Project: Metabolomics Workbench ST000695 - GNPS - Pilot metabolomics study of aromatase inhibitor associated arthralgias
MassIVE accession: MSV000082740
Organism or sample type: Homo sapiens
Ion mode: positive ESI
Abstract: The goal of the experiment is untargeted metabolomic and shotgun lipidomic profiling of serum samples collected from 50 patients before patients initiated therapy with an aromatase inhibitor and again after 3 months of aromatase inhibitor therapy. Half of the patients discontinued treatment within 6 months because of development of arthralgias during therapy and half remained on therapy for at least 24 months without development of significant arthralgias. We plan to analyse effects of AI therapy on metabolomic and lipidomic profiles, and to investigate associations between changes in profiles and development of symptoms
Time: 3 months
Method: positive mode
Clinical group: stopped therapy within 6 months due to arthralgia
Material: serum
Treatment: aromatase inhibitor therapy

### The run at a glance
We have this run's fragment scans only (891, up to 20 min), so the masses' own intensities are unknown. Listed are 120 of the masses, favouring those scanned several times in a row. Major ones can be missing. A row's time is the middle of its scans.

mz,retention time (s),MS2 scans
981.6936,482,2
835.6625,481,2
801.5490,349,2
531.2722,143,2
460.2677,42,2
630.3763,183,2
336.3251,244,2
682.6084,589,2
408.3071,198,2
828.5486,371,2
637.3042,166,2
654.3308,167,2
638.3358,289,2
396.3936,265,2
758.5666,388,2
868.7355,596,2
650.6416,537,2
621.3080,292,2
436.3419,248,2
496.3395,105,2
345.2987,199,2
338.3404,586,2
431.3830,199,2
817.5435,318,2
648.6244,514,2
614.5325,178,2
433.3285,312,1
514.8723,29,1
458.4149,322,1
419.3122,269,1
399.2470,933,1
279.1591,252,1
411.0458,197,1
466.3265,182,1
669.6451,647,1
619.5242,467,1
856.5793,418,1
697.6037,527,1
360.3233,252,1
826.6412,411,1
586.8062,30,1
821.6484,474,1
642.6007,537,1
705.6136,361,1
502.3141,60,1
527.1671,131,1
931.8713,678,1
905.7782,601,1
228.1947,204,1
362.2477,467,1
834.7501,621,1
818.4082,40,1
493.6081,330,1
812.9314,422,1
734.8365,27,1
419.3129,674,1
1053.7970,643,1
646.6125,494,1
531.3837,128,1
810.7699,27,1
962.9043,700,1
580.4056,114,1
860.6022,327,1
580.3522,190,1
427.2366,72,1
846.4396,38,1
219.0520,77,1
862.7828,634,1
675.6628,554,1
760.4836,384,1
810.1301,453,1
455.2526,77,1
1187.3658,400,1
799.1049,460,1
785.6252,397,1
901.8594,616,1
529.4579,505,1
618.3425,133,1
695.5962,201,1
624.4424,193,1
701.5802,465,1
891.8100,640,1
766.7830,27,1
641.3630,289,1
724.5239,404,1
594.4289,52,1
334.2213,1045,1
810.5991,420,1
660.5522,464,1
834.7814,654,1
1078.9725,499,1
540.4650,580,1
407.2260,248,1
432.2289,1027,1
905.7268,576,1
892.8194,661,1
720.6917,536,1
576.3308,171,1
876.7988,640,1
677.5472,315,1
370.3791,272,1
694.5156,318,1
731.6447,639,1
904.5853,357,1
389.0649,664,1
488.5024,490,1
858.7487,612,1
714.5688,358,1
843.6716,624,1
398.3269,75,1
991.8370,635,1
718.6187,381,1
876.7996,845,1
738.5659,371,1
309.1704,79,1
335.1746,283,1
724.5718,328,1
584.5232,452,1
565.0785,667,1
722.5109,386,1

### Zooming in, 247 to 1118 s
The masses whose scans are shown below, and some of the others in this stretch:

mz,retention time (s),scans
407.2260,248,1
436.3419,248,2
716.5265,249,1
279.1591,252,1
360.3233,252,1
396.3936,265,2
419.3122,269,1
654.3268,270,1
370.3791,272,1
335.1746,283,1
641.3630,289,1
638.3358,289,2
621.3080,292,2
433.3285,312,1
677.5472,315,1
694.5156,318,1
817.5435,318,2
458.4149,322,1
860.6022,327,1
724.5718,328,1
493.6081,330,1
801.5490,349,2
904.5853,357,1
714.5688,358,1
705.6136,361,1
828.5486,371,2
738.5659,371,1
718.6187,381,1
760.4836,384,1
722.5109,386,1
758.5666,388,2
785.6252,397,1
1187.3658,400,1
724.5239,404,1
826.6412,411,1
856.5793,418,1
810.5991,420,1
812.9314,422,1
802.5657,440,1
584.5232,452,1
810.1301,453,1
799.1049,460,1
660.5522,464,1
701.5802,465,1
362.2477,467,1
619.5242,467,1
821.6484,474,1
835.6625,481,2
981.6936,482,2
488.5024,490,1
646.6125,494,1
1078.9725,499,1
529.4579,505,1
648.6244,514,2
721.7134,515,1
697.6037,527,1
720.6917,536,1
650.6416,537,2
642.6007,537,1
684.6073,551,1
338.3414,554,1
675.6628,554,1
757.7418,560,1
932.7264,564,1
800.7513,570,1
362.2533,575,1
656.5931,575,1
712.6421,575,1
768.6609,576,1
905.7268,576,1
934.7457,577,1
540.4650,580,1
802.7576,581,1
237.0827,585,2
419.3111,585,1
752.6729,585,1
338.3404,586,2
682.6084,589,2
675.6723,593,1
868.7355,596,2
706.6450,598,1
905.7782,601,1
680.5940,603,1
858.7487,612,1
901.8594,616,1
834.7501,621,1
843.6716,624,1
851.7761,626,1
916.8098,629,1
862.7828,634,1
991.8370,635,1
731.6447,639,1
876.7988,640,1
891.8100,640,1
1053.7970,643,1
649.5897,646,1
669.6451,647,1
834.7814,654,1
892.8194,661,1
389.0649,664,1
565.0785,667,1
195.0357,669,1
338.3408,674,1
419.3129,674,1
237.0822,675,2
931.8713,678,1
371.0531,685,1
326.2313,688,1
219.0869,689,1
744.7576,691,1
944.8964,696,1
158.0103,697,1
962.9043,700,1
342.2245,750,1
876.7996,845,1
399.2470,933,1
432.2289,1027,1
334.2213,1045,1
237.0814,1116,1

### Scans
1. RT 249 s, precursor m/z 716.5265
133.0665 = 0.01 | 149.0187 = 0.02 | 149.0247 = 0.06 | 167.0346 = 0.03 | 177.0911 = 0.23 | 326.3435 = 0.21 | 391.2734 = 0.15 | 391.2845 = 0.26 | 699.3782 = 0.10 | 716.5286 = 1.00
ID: Tentative formulas, best first: C39H74NO10+, score 0.37. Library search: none.

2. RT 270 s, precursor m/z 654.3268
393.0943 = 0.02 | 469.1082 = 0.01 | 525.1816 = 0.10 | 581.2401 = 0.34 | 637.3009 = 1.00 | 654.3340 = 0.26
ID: Tentative composition C33H54NO8P2+.

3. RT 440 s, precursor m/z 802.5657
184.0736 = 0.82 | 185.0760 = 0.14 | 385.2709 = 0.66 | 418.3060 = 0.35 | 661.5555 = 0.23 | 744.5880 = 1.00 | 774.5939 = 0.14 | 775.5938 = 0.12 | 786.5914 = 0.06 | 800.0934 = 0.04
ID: Tentative composition C47H81NO7P+.
Fragment ions: 184.0736 = C5H15NO4P+; 385.2709 = C18H42O6P+; 418.3060 = C22H45NO4P+

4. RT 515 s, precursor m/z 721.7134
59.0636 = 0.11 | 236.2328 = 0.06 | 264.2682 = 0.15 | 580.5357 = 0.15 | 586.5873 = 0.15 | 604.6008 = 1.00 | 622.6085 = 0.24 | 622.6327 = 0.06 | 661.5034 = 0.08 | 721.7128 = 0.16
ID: Tentative formulas, best first: C46H93N2O3+, score 0.09. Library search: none.

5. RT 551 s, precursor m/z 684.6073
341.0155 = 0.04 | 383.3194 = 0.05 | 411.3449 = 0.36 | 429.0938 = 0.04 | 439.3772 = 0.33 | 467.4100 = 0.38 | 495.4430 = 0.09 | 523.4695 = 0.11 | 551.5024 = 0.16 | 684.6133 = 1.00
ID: [M+NH4]+ of TG 38:0, C41H78O6 (rule-based lipid annotation).
Fragment ions: 383.3194 = C23H43O4+; 411.3449 = C25H47O4+; 439.3772 = C27H51O4+; 467.4100 = C29H55O4+; 495.4430 = C31H59O4+; 523.4695 = C33H63O4+; 551.5024 = C35H67O4+; 684.6133 = precursor

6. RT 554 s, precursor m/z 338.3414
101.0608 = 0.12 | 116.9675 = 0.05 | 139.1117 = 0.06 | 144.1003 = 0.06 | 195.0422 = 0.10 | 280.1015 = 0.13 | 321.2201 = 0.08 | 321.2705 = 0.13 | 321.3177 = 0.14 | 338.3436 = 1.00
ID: Tentative composition C22H44NO+.

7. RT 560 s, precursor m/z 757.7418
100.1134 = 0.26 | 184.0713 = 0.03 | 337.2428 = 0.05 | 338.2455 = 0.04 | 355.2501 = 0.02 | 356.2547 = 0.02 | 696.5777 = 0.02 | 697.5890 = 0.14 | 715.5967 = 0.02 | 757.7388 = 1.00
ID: Fragments with one fitting formula: 100.1134 C6H14N+. Formula: undetermined. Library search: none.

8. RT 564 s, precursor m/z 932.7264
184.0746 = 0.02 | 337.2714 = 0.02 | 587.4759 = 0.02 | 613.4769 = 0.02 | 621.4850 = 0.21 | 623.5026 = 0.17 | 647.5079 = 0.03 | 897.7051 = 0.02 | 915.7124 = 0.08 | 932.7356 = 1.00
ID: Tentative composition C59H98NO7+.
Fragment ions: 621.4850 = C41H65O4+; 623.5026 = C41H67O4+; 647.5079 = C43H67O4+; 897.7051 = C59H93O6+ loss of H2O + NH3; 915.7124 = C59H95O7+ loss of NH3; 932.7356 = precursor

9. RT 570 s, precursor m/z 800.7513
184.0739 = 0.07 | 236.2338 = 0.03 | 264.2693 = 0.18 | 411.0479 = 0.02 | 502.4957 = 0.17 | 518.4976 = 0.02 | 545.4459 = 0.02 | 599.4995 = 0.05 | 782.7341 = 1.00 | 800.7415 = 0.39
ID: Ion C52H98NO4+, likely [M+H]+ of C52H97NO4; structure open.
Structure candidates for C52H97NO4 [M+H]+, most likely first: CCCCCC=CCC=CCCCCCCCC(=O)OCC(NC(=O)CCCCCCCCCCCCCCC)C(O)C=CCCCCCCCCCCCCC (in silico): 17%; something else: 83%
Fragment ions: 264.2693 = C18H34N+; 502.4957 = C34H64NO+; 782.7341 = C52H96NO3+ loss of H2O

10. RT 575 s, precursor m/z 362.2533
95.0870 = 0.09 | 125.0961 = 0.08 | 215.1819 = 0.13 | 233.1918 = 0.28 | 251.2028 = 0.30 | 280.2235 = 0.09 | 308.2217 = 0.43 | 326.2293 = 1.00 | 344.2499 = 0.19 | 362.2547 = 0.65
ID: Ion C18H36NO6+, likely [M+H]+ of C18H35NO6; structure open.

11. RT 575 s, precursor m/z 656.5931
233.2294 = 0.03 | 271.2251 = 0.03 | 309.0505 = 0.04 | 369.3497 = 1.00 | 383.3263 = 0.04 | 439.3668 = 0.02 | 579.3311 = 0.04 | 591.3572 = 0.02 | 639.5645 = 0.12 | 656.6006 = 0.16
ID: Ion C43H78NO3+, likely [M+NH4]+ of C43H74O3; structure open. Likely class: Steroids and steroid derivatives.
Fragment ions: 369.3497 = C27H45+; 656.6006 = precursor

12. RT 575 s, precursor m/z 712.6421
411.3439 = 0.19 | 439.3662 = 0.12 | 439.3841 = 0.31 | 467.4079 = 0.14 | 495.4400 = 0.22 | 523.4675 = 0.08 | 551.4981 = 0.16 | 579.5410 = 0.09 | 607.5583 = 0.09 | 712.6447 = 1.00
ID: Ion formula C43H86NO6+; adduct and structure open. A better scan would help confirm this.

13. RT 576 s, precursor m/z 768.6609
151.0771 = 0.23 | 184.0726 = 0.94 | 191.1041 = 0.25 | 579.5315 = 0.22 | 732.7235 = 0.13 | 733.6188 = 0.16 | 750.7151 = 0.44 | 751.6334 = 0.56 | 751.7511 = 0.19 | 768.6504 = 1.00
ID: Formula: undetermined. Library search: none.

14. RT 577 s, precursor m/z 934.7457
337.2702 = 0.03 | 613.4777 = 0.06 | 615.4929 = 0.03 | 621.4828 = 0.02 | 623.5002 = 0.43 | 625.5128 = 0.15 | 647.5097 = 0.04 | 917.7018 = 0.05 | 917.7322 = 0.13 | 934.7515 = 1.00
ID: Tentative composition C59H100NO7+. Likely class: Glycerolipids.
Fragment ions: 623.5002 = C41H67O4+; 647.5097 = C43H67O4+; 917.7322 = C59H97O7+ loss of NH3; 934.7515 = precursor

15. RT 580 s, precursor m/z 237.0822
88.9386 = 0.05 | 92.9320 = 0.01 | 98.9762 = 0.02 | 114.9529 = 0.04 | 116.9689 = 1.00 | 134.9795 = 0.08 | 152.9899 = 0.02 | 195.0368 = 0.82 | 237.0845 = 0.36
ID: Reads as inorganic or metal-containing ion.

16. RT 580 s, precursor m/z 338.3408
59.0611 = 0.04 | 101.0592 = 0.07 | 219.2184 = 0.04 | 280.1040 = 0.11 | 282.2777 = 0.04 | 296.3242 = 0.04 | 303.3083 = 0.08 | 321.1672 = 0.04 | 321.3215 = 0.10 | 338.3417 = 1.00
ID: Ion formula C22H44NO+; adduct and structure open. A better scan would help confirm this.

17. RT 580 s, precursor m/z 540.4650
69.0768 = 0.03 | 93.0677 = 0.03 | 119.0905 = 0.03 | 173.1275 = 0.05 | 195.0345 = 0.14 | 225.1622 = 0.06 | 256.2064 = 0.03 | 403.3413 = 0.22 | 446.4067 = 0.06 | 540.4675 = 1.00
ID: Formula: undetermined. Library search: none.

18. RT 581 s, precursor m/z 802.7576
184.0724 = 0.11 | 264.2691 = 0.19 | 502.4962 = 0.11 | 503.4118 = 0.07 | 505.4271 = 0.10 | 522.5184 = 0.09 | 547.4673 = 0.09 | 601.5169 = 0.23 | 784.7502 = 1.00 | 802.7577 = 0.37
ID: [M+H]+ of C52H99NO4; a weak lead is CCCCCCCCC=CCCCCCCCC(=O)OCC(NC(=O)CCCCCCCCCCCCCCC)C(O)C=CCCCCCCCCCCCCC or something close to it.
Fragment ions: 264.2691 = C18H34N+; 502.4962 = C34H64NO+; 505.4271 = C32H57O4+; 784.7502 = C52H98NO3+ loss of H2O; 802.7577 = precursor

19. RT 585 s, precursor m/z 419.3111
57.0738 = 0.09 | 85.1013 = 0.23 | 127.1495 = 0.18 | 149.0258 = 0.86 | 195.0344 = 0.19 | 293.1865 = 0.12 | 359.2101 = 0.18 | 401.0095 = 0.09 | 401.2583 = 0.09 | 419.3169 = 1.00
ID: Ion formula C26H43O4+; adduct and structure open. A better scan would help confirm this.

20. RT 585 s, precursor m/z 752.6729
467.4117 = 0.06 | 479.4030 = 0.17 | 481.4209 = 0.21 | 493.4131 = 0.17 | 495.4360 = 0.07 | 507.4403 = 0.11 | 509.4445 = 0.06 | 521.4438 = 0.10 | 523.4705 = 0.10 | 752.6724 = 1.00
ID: Ion formula C46H90NO6+; adduct and structure open. Likely class: Glycerolipids.
Fragment ions: 467.4117 = C29H55O4+; 507.4403 = C32H59O4+; 523.4705 = C33H63O4+; 752.6724 = precursor

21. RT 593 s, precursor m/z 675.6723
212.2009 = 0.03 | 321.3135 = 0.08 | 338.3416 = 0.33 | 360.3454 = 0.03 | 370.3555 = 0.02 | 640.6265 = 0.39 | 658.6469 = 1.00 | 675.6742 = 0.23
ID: Tentatively the lipid FA 22:1 amide (C22H43NO, [2M+H]+). This ion alone may not settle the call.
Fragment ions: 321.3135 = C22H41O+; 338.3416 = C22H44NO+; 658.6469 = C44H84NO2+ loss of NH3; 675.6742 = precursor

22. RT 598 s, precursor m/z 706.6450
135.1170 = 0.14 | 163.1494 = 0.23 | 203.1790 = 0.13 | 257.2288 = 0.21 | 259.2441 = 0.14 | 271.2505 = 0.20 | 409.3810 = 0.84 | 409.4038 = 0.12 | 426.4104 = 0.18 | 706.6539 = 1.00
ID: Tentative composition C48H84NO2+.
Fragment ions: 135.1170 = C10H15+; 163.1494 = C12H19+; 203.1790 = C15H23+; 257.2288 = C19H29+; 259.2441 = C19H31+; 409.3810 = C30H49+; 409.4038 = C27H53O2+; 426.4104 = C30H52N+; 706.6539 = precursor

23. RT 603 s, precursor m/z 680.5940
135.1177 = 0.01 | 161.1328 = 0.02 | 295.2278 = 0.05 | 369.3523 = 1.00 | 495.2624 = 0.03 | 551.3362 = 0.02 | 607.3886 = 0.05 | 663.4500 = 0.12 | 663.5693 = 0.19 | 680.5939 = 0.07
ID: Ion C45H78NO3+, likely [M+NH4]+ of C45H74O3; structure open. Likely class: Steroids and steroid derivatives.
Fragment ions: 295.2278 = C18H31O3+; 369.3523 = C27H45+; 663.5693 = C45H75O3+ loss of NH3; 680.5939 = precursor

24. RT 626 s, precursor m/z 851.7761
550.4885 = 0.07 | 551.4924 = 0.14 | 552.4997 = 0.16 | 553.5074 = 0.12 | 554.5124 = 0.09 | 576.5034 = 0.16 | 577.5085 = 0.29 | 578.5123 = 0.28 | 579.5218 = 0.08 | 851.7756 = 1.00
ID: Tentative composition C52H103N2O6+. This ion alone may not settle the call.
Fragment ions: 550.4885 = C34H64NO4+; 552.4997 = C34H66NO4+; 554.5124 = C34H68NO4+; 578.5123 = C36H68NO4+; 851.7756 = precursor

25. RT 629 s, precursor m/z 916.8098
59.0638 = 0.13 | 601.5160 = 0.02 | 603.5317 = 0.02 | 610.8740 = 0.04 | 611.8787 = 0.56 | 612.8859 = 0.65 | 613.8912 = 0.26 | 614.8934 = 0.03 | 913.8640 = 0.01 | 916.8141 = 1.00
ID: Tentative composition C58H108NO6+. What was isolated is the M+2 isotope of that ion.

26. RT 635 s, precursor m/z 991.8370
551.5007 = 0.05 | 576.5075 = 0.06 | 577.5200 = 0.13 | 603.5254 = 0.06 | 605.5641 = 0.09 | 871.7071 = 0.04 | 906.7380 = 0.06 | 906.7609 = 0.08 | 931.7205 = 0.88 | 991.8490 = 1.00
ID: Tentative composition C63H111N2O6+. This ion alone may not settle the call.

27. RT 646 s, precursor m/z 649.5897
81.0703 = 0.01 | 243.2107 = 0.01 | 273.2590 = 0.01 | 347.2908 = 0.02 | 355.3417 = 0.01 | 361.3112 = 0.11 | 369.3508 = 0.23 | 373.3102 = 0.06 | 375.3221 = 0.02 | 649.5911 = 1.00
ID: Tentatively the lipid CE 18:2 (C45H76O2, [M+H]+).
Fragment ions: 81.0703 = C6H9+; 243.2107 = C18H27+; 273.2590 = C20H33+; 361.3112 = C24H41O2+; 369.3508 = C27H45+; 373.3102 = C25H41O2+; 649.5911 = precursor

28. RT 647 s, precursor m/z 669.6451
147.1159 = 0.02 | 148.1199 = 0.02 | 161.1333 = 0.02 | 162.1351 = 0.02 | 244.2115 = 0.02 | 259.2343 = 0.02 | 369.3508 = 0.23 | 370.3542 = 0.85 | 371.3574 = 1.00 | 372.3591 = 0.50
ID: Tentative formulas, best first: C41H85N2O4+, score 0.15. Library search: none.

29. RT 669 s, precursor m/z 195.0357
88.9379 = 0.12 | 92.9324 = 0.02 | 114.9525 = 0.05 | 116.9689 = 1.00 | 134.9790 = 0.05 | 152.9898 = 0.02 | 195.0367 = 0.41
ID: Reads as inorganic or metal-containing ion.

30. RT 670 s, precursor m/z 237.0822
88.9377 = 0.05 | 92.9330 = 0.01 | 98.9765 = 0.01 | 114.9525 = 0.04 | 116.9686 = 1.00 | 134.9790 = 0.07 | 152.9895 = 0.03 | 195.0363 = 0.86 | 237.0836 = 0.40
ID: Reads as inorganic or metal-containing ion.

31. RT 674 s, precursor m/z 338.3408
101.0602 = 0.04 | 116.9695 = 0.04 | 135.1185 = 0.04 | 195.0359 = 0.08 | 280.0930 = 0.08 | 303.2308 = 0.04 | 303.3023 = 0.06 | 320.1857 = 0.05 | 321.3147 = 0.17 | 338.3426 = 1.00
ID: Probably FA 22:1 amide, C22H43NO, as [M+H]+.

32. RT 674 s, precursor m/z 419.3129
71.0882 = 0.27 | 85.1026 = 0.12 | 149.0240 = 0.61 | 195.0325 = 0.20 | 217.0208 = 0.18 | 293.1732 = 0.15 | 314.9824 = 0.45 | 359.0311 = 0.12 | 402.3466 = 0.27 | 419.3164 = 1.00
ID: Likely Diisononyl phthalate, CC(C)CCCCCCOC(=O)c1ccccc1C(=O)OCCCCCCC(C)C or a close isomer (C26H42O4, [M+H]+).

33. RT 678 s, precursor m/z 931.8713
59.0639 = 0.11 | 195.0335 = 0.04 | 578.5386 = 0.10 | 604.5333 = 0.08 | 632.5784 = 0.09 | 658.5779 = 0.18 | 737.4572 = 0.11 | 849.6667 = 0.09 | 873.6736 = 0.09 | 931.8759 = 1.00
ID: Tentative composition C59H115N2O5+. This ion alone may not settle the call.

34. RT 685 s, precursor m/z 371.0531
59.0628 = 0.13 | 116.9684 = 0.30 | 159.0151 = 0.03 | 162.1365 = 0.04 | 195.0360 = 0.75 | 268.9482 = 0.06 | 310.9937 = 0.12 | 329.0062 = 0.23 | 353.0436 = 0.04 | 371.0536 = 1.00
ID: Reads as metal adduct ion.

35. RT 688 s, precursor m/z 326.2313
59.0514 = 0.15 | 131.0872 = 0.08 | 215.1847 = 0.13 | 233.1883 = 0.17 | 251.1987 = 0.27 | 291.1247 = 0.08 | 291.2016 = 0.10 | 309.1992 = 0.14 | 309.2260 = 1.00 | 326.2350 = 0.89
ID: Ion formula C18H32NO4+; adduct and structure open. A better scan would help confirm this.

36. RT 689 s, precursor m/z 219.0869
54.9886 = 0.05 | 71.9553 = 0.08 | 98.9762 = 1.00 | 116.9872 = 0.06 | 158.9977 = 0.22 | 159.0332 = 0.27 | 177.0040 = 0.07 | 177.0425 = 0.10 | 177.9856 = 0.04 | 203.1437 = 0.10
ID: Reads as metal adduct ion.

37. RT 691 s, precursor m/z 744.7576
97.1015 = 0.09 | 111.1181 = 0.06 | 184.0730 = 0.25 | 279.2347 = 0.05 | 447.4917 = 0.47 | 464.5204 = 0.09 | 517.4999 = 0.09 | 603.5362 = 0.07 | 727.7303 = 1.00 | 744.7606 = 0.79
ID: Ion C50H98NO2+, likely [M+NH4]+ of C50H94O2; structure open.
Structure candidates for C50H94O2 [M+NH4]+, most likely first: dotriacontyl (9Z,12Z,15Z)-octadeca-9,12,15-trienoate, CCC=CCC=CCC=CCCCCCCCC(=O)OCCCCCCCCCCCCCCCCCCCCCCCCCCCCCCCC: 28%; CCC=CCC=CCC=CCCCCCCCC(=O)OCCCCCCCCCCCCCCCCCCCCCCCCCCCCC(C)CC: 8%; CCC=CCC=CCC=CCCCCCCCC(=O)OCCCCCCCCCCCCCCCCCCCCCCCCCCCCCC(C)C: 7%; something else: 57%
Fragment ions: 97.1015 = C7H13+; 111.1181 = C8H15+; 279.2347 = C18H31O2+; 447.4917 = C32H63+; 464.5204 = C32H66N+; 517.4999 = C35H65O2+; 727.7303 = C50H95O2+ loss of NH3; 744.7606 = precursor

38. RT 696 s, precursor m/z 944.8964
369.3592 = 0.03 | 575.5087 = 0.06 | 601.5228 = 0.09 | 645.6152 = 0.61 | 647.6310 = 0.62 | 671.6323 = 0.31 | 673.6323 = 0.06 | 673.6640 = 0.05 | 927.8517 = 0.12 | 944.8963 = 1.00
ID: Tentative composition C61H118NO5+.
Fragment ions: 575.5087 = C37H67O4+; 645.6152 = C43H81O3+; 647.6310 = C43H83O3+; 671.6323 = C45H83O3+; 944.8963 = precursor

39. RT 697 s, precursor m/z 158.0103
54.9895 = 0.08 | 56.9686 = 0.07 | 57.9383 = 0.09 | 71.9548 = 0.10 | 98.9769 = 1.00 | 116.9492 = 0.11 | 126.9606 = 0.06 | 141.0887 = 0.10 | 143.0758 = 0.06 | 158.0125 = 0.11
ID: Reads as inorganic or metal-containing ion.

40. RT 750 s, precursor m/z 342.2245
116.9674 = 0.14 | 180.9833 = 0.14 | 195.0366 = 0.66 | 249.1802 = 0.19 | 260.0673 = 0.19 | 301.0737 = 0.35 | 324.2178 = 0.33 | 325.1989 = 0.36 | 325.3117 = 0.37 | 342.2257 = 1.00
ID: Neutral losses: NH3 to 325.1989, H2O to 324.2178. Formula: undetermined. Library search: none.

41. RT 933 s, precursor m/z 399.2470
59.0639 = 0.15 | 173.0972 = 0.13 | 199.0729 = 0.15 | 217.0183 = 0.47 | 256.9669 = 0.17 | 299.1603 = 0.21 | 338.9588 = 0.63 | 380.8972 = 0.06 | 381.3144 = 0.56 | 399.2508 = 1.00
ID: Tentative composition C18H40O7P+. The call may need more than this one scan.

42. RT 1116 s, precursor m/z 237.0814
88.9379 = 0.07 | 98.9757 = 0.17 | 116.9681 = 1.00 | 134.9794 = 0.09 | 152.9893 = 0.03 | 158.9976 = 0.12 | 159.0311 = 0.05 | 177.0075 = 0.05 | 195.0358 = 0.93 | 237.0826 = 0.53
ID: Reads as inorganic or metal-containing ion.

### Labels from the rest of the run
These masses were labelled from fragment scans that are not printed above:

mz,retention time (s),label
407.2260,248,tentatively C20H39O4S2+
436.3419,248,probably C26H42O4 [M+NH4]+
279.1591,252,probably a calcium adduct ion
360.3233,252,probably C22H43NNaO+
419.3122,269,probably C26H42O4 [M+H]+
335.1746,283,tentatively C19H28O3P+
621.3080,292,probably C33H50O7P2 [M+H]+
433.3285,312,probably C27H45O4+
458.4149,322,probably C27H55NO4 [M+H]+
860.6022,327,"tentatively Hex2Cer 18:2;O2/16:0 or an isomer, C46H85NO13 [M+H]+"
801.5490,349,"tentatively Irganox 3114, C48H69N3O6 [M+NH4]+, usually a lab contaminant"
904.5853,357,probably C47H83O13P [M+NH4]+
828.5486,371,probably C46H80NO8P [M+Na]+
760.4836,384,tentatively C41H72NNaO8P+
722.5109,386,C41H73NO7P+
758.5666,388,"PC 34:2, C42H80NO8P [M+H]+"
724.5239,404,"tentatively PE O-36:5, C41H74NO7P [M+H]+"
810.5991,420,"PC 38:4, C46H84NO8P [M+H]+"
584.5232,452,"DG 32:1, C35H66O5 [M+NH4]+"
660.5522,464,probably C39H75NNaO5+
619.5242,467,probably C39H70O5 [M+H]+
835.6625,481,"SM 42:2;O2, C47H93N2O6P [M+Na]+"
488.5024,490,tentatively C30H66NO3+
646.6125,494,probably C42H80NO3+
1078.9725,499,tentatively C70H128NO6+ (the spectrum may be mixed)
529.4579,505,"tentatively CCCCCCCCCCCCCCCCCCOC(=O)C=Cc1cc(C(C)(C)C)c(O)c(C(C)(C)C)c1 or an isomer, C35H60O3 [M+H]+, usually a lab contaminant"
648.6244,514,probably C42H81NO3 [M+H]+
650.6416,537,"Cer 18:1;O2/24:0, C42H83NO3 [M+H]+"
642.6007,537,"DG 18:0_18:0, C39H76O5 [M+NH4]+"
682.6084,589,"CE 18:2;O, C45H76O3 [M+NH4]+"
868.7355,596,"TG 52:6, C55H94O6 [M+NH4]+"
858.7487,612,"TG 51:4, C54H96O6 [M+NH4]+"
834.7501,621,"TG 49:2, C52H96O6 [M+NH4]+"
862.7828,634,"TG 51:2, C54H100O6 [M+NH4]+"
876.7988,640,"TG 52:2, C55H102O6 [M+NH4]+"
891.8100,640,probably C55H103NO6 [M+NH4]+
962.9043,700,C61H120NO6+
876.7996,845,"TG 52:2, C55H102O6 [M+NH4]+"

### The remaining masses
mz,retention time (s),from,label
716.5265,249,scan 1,unknown
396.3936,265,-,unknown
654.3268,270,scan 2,tentatively C33H54NO8P2+
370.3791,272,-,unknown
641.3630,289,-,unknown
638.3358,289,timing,probably [M+NH4]+ of the molecule that gives 621.3080 (C33H50O7P2)
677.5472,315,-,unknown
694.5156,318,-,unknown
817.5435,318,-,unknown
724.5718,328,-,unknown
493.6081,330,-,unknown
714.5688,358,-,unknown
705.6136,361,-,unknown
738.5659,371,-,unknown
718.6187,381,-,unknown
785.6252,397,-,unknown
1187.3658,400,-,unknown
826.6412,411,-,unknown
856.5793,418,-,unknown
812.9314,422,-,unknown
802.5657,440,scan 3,tentatively C47H81NO7P+
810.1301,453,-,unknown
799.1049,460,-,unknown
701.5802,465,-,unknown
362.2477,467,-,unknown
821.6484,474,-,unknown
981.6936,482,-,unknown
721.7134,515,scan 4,unknown
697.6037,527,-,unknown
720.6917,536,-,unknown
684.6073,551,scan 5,"TG 38:0, C41H78O6 [M+NH4]+"
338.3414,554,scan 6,tentatively C22H44NO+
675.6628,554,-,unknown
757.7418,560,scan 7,unknown
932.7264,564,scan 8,tentatively C59H98NO7+
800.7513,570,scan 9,probably C52H97NO4 [M+H]+
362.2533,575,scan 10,probably C18H35NO6 [M+H]+
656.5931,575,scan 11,probably C43H74O3 [M+NH4]+
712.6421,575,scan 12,probably C43H86NO6+
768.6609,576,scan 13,unknown
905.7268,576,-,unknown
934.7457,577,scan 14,tentatively C59H100NO7+
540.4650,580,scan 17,unknown
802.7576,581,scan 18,"tentatively CCCCCCCCC=CCCCCCCCC(=O)OCC(NC(=O)CCCCCCCCCCCCCCC)C(O)C=CCCCCCCCCCCCCC or an isomer, C52H99NO4 [M+H]+"
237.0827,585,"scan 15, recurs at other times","probably an inorganic or metal-containing ion (perhaps background, or a peak's tail)"
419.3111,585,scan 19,probably C26H43O4+
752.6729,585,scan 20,C46H90NO6+
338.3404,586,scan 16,probably C22H44NO+
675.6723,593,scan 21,"tentatively FA 22:1 amide, C22H43NO [2M+H]+, usually a lab contaminant"
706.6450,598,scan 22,tentatively C48H84NO2+
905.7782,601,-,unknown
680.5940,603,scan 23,probably C45H74O3 [M+NH4]+
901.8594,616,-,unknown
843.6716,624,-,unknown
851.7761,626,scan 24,tentatively C52H103N2O6+
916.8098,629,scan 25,perhaps an isotope peak of C58H108NO6+
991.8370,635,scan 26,tentatively C63H111N2O6+
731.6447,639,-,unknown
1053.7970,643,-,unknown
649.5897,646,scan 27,"tentatively CE 18:2, C45H76O2 [M+H]+"
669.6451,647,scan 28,unknown
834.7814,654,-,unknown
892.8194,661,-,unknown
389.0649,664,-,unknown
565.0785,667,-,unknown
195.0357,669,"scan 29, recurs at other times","probably an inorganic or metal-containing ion (perhaps background, or a peak's tail)"
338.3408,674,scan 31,"likely FA 22:1 amide, C22H43NO [M+H]+, usually a lab contaminant"
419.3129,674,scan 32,"likely Diisononyl phthalate or an isomer, C26H42O4 [M+H]+, usually a lab contaminant"
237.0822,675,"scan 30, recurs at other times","probably an inorganic or metal-containing ion (perhaps background, or a peak's tail)"
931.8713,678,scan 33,tentatively C59H115N2O5+
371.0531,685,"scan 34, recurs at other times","probably a metal adduct ion (perhaps background, or a peak's tail)"
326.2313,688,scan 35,probably C18H32NO4+
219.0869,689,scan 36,probably a metal adduct ion
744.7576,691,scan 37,probably C50H94O2 [M+NH4]+
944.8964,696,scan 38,tentatively C61H118NO5+
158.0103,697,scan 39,probably an inorganic or metal-containing ion
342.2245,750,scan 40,unknown
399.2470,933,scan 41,tentatively C18H40O7P+
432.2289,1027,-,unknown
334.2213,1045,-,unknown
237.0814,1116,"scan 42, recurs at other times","probably an inorganic or metal-containing ion (perhaps background, or a peak's tail)"

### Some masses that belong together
- At 292 s, 2 masses probably come from one molecule, C33H50O7P2: 621.3080 [M+H]+ and 638.3358 [M+NH4]+.